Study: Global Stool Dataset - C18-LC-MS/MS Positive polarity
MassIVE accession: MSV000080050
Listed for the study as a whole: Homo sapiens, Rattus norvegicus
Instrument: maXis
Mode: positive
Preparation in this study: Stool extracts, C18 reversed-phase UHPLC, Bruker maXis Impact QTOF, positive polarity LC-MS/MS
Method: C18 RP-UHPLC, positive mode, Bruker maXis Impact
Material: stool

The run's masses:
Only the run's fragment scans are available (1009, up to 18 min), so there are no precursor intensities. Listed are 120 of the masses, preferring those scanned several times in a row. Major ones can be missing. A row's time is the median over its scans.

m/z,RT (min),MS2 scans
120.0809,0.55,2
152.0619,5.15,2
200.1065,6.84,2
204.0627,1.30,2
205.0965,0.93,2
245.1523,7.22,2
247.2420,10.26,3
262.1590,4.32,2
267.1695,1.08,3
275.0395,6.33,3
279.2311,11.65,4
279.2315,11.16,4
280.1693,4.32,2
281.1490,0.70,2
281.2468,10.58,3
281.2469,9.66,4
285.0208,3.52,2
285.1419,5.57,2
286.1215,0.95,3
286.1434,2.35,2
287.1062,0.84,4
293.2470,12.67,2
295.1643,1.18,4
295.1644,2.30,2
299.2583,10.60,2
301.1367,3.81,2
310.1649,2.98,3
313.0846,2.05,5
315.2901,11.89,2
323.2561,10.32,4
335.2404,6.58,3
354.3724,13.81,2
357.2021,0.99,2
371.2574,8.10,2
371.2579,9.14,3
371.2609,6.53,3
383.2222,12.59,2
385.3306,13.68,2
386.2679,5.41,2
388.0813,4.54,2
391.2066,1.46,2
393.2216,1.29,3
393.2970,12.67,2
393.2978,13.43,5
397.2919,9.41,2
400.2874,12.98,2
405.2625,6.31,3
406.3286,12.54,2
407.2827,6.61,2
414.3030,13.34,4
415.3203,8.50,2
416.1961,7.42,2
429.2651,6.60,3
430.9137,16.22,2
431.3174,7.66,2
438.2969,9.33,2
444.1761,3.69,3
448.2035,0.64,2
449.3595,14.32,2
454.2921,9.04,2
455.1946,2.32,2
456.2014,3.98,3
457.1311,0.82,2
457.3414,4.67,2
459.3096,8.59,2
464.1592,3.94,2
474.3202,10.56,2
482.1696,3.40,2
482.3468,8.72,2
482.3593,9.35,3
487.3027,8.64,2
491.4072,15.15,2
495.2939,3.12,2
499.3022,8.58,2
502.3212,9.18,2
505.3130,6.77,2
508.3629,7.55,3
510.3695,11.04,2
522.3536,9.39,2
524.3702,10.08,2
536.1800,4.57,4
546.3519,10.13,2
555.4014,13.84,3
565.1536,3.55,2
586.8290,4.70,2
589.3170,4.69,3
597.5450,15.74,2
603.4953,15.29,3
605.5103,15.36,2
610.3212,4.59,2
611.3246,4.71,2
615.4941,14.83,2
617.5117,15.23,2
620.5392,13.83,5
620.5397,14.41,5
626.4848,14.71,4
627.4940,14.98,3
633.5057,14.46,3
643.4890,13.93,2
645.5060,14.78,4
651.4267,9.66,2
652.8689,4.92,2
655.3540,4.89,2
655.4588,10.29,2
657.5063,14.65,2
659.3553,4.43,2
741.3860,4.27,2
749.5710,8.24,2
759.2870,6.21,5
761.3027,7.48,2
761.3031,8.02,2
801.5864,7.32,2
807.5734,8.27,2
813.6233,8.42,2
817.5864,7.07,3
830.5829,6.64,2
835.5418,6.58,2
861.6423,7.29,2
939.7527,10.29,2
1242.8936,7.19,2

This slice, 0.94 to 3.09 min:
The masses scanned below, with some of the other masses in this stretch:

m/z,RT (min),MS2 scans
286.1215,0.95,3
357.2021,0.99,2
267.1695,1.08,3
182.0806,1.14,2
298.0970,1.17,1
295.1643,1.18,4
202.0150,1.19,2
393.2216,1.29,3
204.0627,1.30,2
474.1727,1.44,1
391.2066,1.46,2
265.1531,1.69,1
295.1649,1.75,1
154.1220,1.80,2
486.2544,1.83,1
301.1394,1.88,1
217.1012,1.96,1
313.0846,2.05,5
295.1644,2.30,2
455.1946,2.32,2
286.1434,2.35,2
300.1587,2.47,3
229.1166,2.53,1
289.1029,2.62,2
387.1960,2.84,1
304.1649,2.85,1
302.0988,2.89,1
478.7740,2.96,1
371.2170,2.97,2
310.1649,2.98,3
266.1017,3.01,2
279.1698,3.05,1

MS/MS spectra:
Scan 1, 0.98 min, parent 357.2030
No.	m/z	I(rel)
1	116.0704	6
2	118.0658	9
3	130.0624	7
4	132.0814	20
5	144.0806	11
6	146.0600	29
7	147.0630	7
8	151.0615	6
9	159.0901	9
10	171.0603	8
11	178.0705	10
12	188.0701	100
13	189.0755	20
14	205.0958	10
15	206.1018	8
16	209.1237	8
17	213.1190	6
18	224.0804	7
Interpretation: Fragments with one fitting formula: 144.0806 C10H10N+, 132.0814 C9H10N+, 116.0704 C5H10NO2+.

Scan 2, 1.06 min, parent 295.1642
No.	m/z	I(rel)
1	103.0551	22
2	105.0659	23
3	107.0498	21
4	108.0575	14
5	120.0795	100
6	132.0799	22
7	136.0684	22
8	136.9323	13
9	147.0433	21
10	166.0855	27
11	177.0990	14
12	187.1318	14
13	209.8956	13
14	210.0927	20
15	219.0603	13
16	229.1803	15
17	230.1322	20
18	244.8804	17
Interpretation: Best ion formula, uncertain: C15H23N2O4+. This scan alone may not settle the call.

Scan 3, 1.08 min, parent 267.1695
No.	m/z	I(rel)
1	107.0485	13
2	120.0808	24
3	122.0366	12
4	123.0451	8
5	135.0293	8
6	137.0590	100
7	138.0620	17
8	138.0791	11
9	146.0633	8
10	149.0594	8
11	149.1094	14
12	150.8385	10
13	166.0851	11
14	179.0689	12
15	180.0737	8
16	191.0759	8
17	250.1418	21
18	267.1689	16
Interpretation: Ion C14H23N2O3+, likely [M+H]+ of C14H22N2O3; structure open.
Structure candidates for C14H22N2O3 [M+H]+, most likely first:
- COc1cc(CCC(=O)NCCCCN)ccc1O 15%
- something else 85%
Fragment ions:
- m/z 267.1689 precursor
- m/z 250.1418 C14H20NO3+ loss of NH3
- m/z 179.0689 C10H11O3+ loss of C4H12N2
- m/z 166.0851 C9H12NO2+
- m/z 149.0594 C9H9O2+
- m/z 138.0791 C7H10N2O+•
- m/z 137.0590 C8H9O2+
- m/z 122.0366 C7H6O2+•
- m/z 120.0808 C8H10N+
- m/z 107.0485 C7H7O+

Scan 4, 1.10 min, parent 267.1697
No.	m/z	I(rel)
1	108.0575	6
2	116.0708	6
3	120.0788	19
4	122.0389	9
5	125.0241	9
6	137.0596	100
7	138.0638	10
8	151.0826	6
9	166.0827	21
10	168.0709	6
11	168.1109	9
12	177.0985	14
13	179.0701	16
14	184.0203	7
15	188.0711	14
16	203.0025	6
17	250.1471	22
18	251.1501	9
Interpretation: Ion C14H23N2O3+, likely [M+H]+ of C14H22N2O3; structure open. Likely class: Phenols.
Fragment ions:
- m/z 179.0701 C10H11O3+ loss of C4H12N2
- m/z 137.0596 C8H9O2+
- m/z 116.0708 C5H10NO2+

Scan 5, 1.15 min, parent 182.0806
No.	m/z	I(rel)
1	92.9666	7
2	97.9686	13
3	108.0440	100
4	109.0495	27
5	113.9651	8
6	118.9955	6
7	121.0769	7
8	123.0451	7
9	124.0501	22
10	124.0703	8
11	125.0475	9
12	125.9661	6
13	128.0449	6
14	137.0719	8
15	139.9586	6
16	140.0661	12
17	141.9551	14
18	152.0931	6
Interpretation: Ion formula C9H12NO3+; adduct and structure open.
Fragment ions:
- m/z 108.0440 C6H6NO+ loss of C3H6O2

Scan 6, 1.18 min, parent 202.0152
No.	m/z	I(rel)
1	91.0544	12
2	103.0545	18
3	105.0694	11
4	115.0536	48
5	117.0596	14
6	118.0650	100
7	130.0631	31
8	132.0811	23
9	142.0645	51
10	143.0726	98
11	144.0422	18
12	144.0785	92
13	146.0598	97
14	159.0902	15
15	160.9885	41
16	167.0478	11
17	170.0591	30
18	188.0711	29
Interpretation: No confident match or formula.

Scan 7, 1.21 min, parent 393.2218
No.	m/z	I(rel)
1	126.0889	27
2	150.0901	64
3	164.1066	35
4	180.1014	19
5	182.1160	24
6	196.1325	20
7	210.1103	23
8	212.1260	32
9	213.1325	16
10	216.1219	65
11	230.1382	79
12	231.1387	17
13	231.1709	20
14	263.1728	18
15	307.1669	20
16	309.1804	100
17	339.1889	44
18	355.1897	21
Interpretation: Ion C17H33N2O8+, likely [M+H]+ of C17H32N2O8; structure open. Likely class: Carboxylic acids and derivatives.
Fragment ions:
- m/z 339.1889 C17H27N2O5+ loss of 3 H2O
- m/z 309.1804 C16H25N2O4+
- m/z 231.1709 C11H23N2O3+
- m/z 230.1382 C11H20NO4+
- m/z 216.1219 C10H18NO4+
- m/z 196.1325 C11H18NO2+
- m/z 182.1160 C10H16NO2+
- m/z 180.1014 C10H14NO2+
- m/z 164.1066 C10H14NO+
- m/z 150.0901 C9H12NO+

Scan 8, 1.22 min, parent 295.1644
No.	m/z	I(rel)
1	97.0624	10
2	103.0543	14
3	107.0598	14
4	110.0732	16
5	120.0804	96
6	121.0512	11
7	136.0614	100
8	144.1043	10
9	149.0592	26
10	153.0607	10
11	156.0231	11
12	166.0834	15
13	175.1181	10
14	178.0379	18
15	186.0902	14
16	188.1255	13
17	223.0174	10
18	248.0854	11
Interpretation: Best ion formula, uncertain: C15H23N2O4+. Likely class: Carboxylic acids and derivatives.
Fragment ions:
- m/z 186.0902 C12H12NO+
- m/z 178.0379 C8H6N2O3+•
- m/z 149.0592 C9H9O2+
- m/z 121.0512 C7H7NO+•
- m/z 120.0804 C8H10N+
- m/z 107.0598 C6H7N2+
- m/z 103.0543 C8H7+

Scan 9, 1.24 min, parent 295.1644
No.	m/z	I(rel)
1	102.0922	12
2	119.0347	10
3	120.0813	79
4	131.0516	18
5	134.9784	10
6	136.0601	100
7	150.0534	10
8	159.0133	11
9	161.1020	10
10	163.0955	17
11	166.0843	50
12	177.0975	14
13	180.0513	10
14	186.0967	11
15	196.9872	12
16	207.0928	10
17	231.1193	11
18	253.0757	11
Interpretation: Best ion formula, uncertain: C15H23N2O4+. Likely class: Carboxylic acids and derivatives.
Fragment ions:
- m/z 180.0513 C8H8N2O3+•
- m/z 163.0955 C7H15O4+
- m/z 136.0601 C4H10NO4+
- m/z 120.0813 C8H10N+

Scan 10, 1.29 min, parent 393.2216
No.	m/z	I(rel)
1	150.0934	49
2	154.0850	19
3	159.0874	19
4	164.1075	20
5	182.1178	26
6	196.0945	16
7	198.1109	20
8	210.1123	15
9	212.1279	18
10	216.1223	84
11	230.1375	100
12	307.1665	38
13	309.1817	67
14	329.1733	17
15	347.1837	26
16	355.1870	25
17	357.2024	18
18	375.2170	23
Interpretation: Ion C17H33N2O8+, likely [M+H]+ of C17H32N2O8; structure open. Likely class: Carboxylic acids and derivatives.
Fragment ions:
- m/z 357.2024 C17H29N2O6+ loss of 2 H2O
- m/z 309.1817 C16H25N2O4+
- m/z 230.1375 C11H20NO4+
- m/z 216.1223 C10H18NO4+
- m/z 212.1279 C11H18NO3+
- m/z 210.1123 C11H16NO3+
- m/z 198.1109 C10H16NO3+
- m/z 182.1178 C10H16NO2+
- m/z 164.1075 C10H14NO+
- m/z 154.0850 C8H12NO2+

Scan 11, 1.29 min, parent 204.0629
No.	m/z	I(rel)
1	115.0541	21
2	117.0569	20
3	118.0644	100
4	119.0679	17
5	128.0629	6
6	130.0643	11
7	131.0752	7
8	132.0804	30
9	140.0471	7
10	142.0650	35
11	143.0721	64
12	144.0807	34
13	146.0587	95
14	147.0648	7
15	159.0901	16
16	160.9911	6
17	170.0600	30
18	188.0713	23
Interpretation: Best ion formula, uncertain: C9H11NNaO3+. Another ion of the same compound would help confirm this.
Fragment ions:
- m/z 146.0587 C9H8NO+
- m/z 140.0471 C8H7NNa+ loss of CH2O2 + H2O
- m/z 130.0643 C9H8N+
- m/z 118.0644 C8H8N+ loss of CH3NaO3
- m/z 117.0569 C8H7N+•
- m/z 115.0541 C9H7+

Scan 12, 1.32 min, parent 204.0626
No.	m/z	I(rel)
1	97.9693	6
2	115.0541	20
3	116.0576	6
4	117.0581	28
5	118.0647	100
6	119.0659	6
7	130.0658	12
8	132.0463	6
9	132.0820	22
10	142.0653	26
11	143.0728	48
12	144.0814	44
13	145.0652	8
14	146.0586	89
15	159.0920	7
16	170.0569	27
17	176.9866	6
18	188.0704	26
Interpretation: Best ion formula, uncertain: C9H11NNaO3+. Another ion of the same compound would help confirm this.

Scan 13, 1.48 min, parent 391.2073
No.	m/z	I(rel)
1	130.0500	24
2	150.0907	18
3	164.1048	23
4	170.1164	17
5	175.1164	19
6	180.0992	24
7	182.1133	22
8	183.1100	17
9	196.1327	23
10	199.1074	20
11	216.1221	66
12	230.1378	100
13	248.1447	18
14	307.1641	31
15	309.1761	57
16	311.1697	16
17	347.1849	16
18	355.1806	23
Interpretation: Ion C17H31N2O8+, likely [M+H]+ of C17H30N2O8; structure open. Likely class: Carboxylic acids and derivatives. This scan alone may not settle the call.
Structure candidates for C17H30N2O8 [M+H]+, most likely first:
- CC(C)CC(NCC(=O)C(O)C(O)C(O)CO)C(=O)N1CCCC1C(=O)O (in silico) 10%
- CCC(C)C(NCC(=O)C(O)C(O)C(O)CO)C(=O)N1CCCC1C(=O)O (in silico) 3%
- something else 87%
Fragment ions:
- m/z 311.1697 C13H27O8+ loss of C4H4N2
- m/z 307.1641 C16H23N2O4+
- m/z 230.1378 C11H20NO4+
- m/z 216.1221 C10H18NO4+
- m/z 199.1074 C9H15N2O3+
- m/z 196.1327 C11H18NO2+
- m/z 170.1164 C9H16NO2+
- m/z 150.0907 C9H12NO+
- m/z 130.0500 C5H8NO3+

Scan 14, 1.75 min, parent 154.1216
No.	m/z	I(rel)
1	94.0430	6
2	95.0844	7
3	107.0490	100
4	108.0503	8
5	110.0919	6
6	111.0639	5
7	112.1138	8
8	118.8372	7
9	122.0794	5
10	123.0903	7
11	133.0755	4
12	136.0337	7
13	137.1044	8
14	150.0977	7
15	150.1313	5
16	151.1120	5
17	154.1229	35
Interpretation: Best ion formula, uncertain: C9H16NO+. This scan alone may not settle the call. Some main peaks are unassigned, so the spectrum may be mixed.

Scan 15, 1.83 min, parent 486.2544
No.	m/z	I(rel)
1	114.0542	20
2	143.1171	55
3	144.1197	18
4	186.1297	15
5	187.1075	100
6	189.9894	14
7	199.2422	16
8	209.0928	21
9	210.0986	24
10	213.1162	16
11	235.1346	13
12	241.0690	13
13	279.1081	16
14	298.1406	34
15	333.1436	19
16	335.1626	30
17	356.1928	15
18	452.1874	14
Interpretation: Fragments with one fitting formula: 114.0542 C5H8NO2+.

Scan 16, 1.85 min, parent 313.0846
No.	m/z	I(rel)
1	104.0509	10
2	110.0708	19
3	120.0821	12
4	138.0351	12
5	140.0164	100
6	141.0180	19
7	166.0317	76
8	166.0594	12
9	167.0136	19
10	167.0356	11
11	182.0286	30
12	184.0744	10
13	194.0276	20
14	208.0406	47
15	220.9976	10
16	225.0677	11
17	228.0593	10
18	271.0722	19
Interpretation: Likely Acetaminophen mercapturate, CC(=O)Nc1ccc(O)c(SCC(NC(C)=O)C(=O)O)c1 (C13H16N2O5S, [M+H]+). Likely class: Carboxylic acids and derivatives.
Structure candidates for C13H16N2O5S [M+H]+, most likely first:
- Acetaminophen mercapturate, CC(=O)Nc1ccc(O)c(SCC(NC(C)=O)C(=O)O)c1 70%
- something else 30%
Fragment ions:
- m/z 271.0722 C11H15N2O4S+ loss of C2H2O
- m/z 225.0677 C10H13N2O2S+ loss of C3H4O3
- m/z 194.0276 C9H8NO2S+
- m/z 166.0317 C8H8NOS+
- m/z 140.0164 C6H6NOS+

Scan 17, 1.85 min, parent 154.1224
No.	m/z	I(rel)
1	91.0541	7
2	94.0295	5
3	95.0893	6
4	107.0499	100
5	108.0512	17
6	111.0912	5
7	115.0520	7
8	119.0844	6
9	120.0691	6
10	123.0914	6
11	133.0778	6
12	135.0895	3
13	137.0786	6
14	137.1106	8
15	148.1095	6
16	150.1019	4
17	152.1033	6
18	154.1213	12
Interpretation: Best ion formula, uncertain: C9H16NO+. Some main peaks are unassigned, so the spectrum may be mixed.

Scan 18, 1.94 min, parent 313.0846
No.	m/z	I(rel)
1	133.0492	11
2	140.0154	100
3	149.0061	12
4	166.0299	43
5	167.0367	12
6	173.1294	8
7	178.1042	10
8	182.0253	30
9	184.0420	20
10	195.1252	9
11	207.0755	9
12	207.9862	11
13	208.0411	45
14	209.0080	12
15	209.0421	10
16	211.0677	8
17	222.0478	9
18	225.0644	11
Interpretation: Ion C13H17N2O5S+, likely [M+H]+ of C13H16N2O5S; structure open. Likely class: Carboxylic acids and derivatives.
Structure candidates for C13H16N2O5S [M+H]+, most likely first:
- Acetaminophen mercapturate, CC(=O)Nc1ccc(O)c(SCC(NC(C)=O)C(=O)O)c1 46%
- Epithienamycin B, CC(=O)NC=CSC1=C(C(=O)O)N2C(=O)C(C(C)O)C2C1 4%
- something else 50%
Fragment ions:
- m/z 225.0644 C13H9N2O2+
- m/z 208.0411 C10H10NO2S+
- m/z 207.0755 C10H11N2O3+
- m/z 184.0420 C8H10NO2S+
- m/z 182.0253 C8H8NO2S+
- m/z 167.0367 C5H11O4S+
- m/z 149.0061 C8H5OS+
- m/z 140.0154 C6H6NOS+
- m/z 133.0492 C5H9O4+

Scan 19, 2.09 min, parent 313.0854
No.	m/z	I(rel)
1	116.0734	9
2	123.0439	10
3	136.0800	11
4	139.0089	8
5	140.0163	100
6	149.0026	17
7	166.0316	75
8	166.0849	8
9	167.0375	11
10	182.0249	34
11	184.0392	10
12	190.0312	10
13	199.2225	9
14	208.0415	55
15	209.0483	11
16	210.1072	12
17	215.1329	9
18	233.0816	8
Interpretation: Tentatively Acetaminophen mercapturate, CC(=O)Nc1ccc(O)c(SCC(NC(C)=O)C(=O)O)c1 (C13H16N2O5S, [M+H]+). Likely class: Carboxylic acids and derivatives.
Structure candidates for C13H16N2O5S [M+H]+, most likely first:
- Acetaminophen mercapturate, CC(=O)Nc1ccc(O)c(SCC(NC(C)=O)C(=O)O)c1 67%
- something else 33%
Fragment ions:
- m/z 233.0816 C13H13O4+ loss of H4N2OS
- m/z 209.0483 C7H13O5S+
- m/z 208.0415 C10H10NO2S+
- m/z 190.0312 C10H8NOS+
- m/z 184.0392 C11H6NO2+
- m/z 166.0849 C9H12NO2+
- m/z 166.0316 C8H8NOS+
- m/z 140.0163 C6H6NOS+
- m/z 123.0439 C7H7O2+

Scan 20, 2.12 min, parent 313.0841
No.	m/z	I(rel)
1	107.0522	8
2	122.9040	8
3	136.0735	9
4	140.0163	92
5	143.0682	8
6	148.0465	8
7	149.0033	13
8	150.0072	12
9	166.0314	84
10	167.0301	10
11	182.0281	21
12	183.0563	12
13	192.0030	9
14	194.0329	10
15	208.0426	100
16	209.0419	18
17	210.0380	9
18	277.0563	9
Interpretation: Ion C13H17N2O5S+, likely [M+H]+ of C13H16N2O5S; structure open.
Structure candidates for C13H16N2O5S [M+H]+, most likely first:
- Acetaminophen mercapturate, CC(=O)Nc1ccc(O)c(SCC(NC(C)=O)C(=O)O)c1 44%
- Epithienamycin B, CC(=O)NC=CSC1=C(C(=O)O)N2C(=O)C(C(C)O)C2C1 8%
- something else 48%
Fragment ions:
- m/z 210.0380 C9H8NO5+
- m/z 208.0426 C10H10NO2S+
- m/z 166.0314 C8H8NOS+
- m/z 140.0163 C6H6NOS+
- m/z 107.0522 C4H11OS+

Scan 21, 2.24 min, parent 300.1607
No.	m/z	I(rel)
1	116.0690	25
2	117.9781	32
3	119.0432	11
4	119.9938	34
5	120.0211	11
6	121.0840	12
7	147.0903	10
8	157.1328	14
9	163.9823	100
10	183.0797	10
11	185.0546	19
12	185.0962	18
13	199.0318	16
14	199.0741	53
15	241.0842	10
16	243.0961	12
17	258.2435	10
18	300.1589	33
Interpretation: No annotation.

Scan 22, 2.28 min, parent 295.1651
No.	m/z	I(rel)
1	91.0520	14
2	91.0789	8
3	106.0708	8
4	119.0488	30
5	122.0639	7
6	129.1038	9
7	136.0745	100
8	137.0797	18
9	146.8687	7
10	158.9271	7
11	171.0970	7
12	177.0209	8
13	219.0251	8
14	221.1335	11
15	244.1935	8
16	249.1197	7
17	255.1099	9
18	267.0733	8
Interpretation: [M+H]+ of C15H22N2O4; probably H-Tyr-Leu-OH, CC(C)CC(NC(=O)C(N)Cc1ccc(O)cc1)C(=O)O or a near isomer. Likely class: Carboxylic acids and derivatives.
Structure candidates for C15H22N2O4 [M+H]+, most likely first:
- H-Tyr-Leu-OH, CC(C)CC(NC(=O)C(N)Cc1ccc(O)cc1)C(=O)O 16%
- H-Leu-Tyr-OH, CC(C)CC(N)C(=O)NC(Cc1ccc(O)cc1)C(=O)O 3%
- something else 81%
Fragment ions:
- m/z 136.0745 C8H10NO+
- m/z 119.0488 C8H7O+

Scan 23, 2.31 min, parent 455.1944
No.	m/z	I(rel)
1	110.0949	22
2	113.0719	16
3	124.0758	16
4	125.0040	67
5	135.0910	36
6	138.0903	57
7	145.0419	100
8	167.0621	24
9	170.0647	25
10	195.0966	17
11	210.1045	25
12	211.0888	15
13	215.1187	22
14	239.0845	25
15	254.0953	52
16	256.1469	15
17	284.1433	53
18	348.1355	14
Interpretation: Best ion formula, uncertain: C20H31N4O6S+.
Fragment ions:
- m/z 348.1355 C17H22N3O3S+
- m/z 256.1469 C12H22N3OS+
- m/z 254.0953 C11H16N3O2S+
- m/z 211.0888 C10H15N2OS+
- m/z 210.1045 C10H16N3S+
- m/z 195.0966 C6H15N2O5+
- m/z 170.0647 C4H12NO6+
- m/z 145.0419 C5H9N2OS+
- m/z 138.0903 C8H12NO+
- m/z 135.0910 C8H11N2+
- m/z 125.0040 C4H3N3S+•
- m/z 124.0758 C7H10NO+

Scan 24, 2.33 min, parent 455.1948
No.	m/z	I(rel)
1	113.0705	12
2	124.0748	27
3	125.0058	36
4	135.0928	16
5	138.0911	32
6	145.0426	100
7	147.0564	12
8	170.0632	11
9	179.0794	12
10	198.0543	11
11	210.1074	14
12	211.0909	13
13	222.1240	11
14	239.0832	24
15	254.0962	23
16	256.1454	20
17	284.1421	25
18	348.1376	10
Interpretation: Best ion formula, uncertain: C20H31N4O6S+.
Fragment ions:
- m/z 348.1376 C17H22N3O3S+
- m/z 284.1421 C13H22N3O2S+
- m/z 239.0832 C11H15N2O2S+
- m/z 222.1240 C11H16N3O2+
- m/z 211.0909 C6H15N2O6+
- m/z 210.1074 C6H16N3O5+
- m/z 170.0632 C8H12NOS+
- m/z 145.0426 C5H9N2OS+
- m/z 138.0911 C8H12NO+
- m/z 125.0058 C6H5OS+
- m/z 124.0748 C7H10NO+
- m/z 113.0705 C5H9N2O+

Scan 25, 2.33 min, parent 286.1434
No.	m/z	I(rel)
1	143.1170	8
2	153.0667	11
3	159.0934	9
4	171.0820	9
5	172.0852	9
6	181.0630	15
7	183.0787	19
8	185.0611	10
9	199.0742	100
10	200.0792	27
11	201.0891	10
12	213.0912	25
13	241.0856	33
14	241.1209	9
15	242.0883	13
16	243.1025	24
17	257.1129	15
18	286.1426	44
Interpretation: Ion formula C17H20NO3+; adduct and structure open.
Fragment ions:
- m/z 286.1426 precursor
- m/z 241.1209 C16H17O2+ loss of CH3NO
- m/z 241.0856 C15H13O3+ loss of C2H7N
- m/z 213.0912 C14H13O2+ loss of C3H7NO
- m/z 201.0891 C13H13O2+ loss of C4H7NO
- m/z 199.0742 C13H11O2+ loss of C4H9NO

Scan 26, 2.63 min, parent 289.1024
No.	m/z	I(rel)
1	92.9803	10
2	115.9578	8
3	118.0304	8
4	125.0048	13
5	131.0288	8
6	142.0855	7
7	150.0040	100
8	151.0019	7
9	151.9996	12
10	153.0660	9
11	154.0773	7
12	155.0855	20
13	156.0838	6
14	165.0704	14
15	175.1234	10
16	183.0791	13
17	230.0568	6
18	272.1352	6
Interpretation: Fragments with one fitting formula: 165.0704 C13H9+, 155.0855 C12H11+.

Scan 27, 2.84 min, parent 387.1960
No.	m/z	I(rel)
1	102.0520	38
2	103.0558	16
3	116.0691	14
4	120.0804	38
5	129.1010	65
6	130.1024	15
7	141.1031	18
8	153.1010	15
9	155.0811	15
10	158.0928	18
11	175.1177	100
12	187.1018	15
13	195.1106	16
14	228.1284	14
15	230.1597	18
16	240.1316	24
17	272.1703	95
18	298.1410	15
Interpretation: Fragments with one fitting formula: 120.0804 C8H10N+. Commonly read as 120.0804 (phenylalanine immonium), though other structures fit.

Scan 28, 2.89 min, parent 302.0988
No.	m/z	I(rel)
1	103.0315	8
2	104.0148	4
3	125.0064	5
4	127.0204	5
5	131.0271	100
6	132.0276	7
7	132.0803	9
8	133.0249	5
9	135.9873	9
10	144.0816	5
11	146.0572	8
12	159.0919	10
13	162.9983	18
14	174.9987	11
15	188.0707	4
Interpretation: Fragments with one fitting formula: 132.0803 C9H10N+. Formula candidates: C12H20N3O2S2+ 0.19.

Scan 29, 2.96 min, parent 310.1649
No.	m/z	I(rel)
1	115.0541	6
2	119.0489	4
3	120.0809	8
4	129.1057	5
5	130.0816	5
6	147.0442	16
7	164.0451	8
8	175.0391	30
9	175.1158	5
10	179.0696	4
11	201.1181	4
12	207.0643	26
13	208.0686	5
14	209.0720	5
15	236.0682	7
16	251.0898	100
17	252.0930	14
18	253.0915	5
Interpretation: Sinapine, COc1cc(C=CC(=O)OCC[N+](C)(C)C)cc(OC)c1O; C16H24NO5, [M]+. No standard was run. Likely class: Cinnamic acids and derivatives.
Structure candidates for C16H24NO5 [M]+, most likely first:
- Sinapine, COc1cc(C=CC(=O)OCC[N+](C)(C)C)cc(OC)c1O 93%
- something else 7%
Fragment ions:
- m/z 251.0898 C13H15O5+ (piece *CCOC(=O)C=Cc1cc(OC)c(O)c(OC)c1)
- m/z 207.0643 C11H11O4+ (piece *C(=O)C=Cc1cc(OC)c(O)c(OC)c1)
- m/z 147.0442 C9H7O2+ coumaroyl acylium
- m/z 120.0809 C8H10N+
- m/z 119.0489 C8H7O+
- m/z 115.0541 C9H7+

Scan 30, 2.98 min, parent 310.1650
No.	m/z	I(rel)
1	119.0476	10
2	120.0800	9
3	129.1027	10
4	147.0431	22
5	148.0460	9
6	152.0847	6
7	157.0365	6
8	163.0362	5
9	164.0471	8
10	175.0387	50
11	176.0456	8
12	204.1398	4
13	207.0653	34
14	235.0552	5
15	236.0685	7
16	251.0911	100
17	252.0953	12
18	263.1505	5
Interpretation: Sinapine, COc1cc(C=CC(=O)OCC[N+](C)(C)C)cc(OC)c1O; C16H24NO5, [M]+. No standard was run. Likely class: Cinnamic acids and derivatives.
Structure candidates for C16H24NO5 [M]+, most likely first:
- Sinapine, COc1cc(C=CC(=O)OCC[N+](C)(C)C)cc(OC)c1O 92%
- something else 8%
Fragment ions:
- m/z 251.0911 C13H15O5+ (piece *CCOC(=O)C=Cc1cc(OC)c(O)c(OC)c1)
- m/z 207.0653 C11H11O4+ (piece *C(=O)C=Cc1cc(OC)c(O)c(OC)c1)
- m/z 147.0431 C9H7O2+ coumaroyl acylium
- m/z 120.0800 C8H10N+

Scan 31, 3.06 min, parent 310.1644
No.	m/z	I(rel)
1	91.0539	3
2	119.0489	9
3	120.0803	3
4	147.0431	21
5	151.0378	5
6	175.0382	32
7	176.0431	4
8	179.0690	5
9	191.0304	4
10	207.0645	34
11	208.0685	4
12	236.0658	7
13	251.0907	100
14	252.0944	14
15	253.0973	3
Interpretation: Level 3: C16H24NO5 | [M]+ | Sinapine or isomer | COc1cc(C=CC(=O)OCC[N+](C)(C)C)cc(OC)c1O. Class: Cinnamic acids and derivatives.
Fragment ions:
- m/z 251.0907 C13H15O5+ loss of C3H9N
- m/z 207.0645 C11H11O4+
- m/z 179.0690 C10H11O3+
- m/z 151.0378 C8H7O3+
- m/z 147.0431 C9H7O2+
- m/z 119.0489 C8H7O+

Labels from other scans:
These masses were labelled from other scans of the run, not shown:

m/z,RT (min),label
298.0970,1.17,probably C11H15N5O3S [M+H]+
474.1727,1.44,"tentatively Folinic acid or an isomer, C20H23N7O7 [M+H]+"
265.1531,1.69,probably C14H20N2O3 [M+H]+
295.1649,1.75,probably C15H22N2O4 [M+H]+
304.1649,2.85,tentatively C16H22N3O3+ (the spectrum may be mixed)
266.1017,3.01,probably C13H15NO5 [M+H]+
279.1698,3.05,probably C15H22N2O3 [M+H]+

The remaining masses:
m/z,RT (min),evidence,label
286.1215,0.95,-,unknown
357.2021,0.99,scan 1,unknown
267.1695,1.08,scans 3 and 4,probably C14H22N2O3 [M+H]+
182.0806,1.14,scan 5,C9H12NO3+
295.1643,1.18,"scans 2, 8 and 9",tentatively C15H23N2O4+
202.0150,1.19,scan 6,unknown
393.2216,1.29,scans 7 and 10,probably C17H32N2O8 [M+H]+
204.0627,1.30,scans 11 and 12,tentatively C9H11NNaO3+
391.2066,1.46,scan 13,probably C17H30N2O8 [M+H]+
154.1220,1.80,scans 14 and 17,tentatively C9H16NO+ (the spectrum may be mixed)
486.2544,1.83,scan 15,unknown
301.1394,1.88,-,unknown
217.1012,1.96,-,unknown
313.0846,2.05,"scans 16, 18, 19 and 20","likely Acetaminophen mercapturate, C13H16N2O5S [M+H]+"
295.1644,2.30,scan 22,"likely H-Tyr-Leu-OH or an isomer, C15H22N2O4 [M+H]+"
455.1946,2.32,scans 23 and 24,tentatively C20H31N4O6S+
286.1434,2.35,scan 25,C17H20NO3+
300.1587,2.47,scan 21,unknown
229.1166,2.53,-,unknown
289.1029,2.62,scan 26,unknown
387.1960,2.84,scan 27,unknown
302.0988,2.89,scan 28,unknown
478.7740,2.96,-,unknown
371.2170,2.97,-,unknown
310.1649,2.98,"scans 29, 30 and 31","Sinapine, C16H24NO5 [M]+"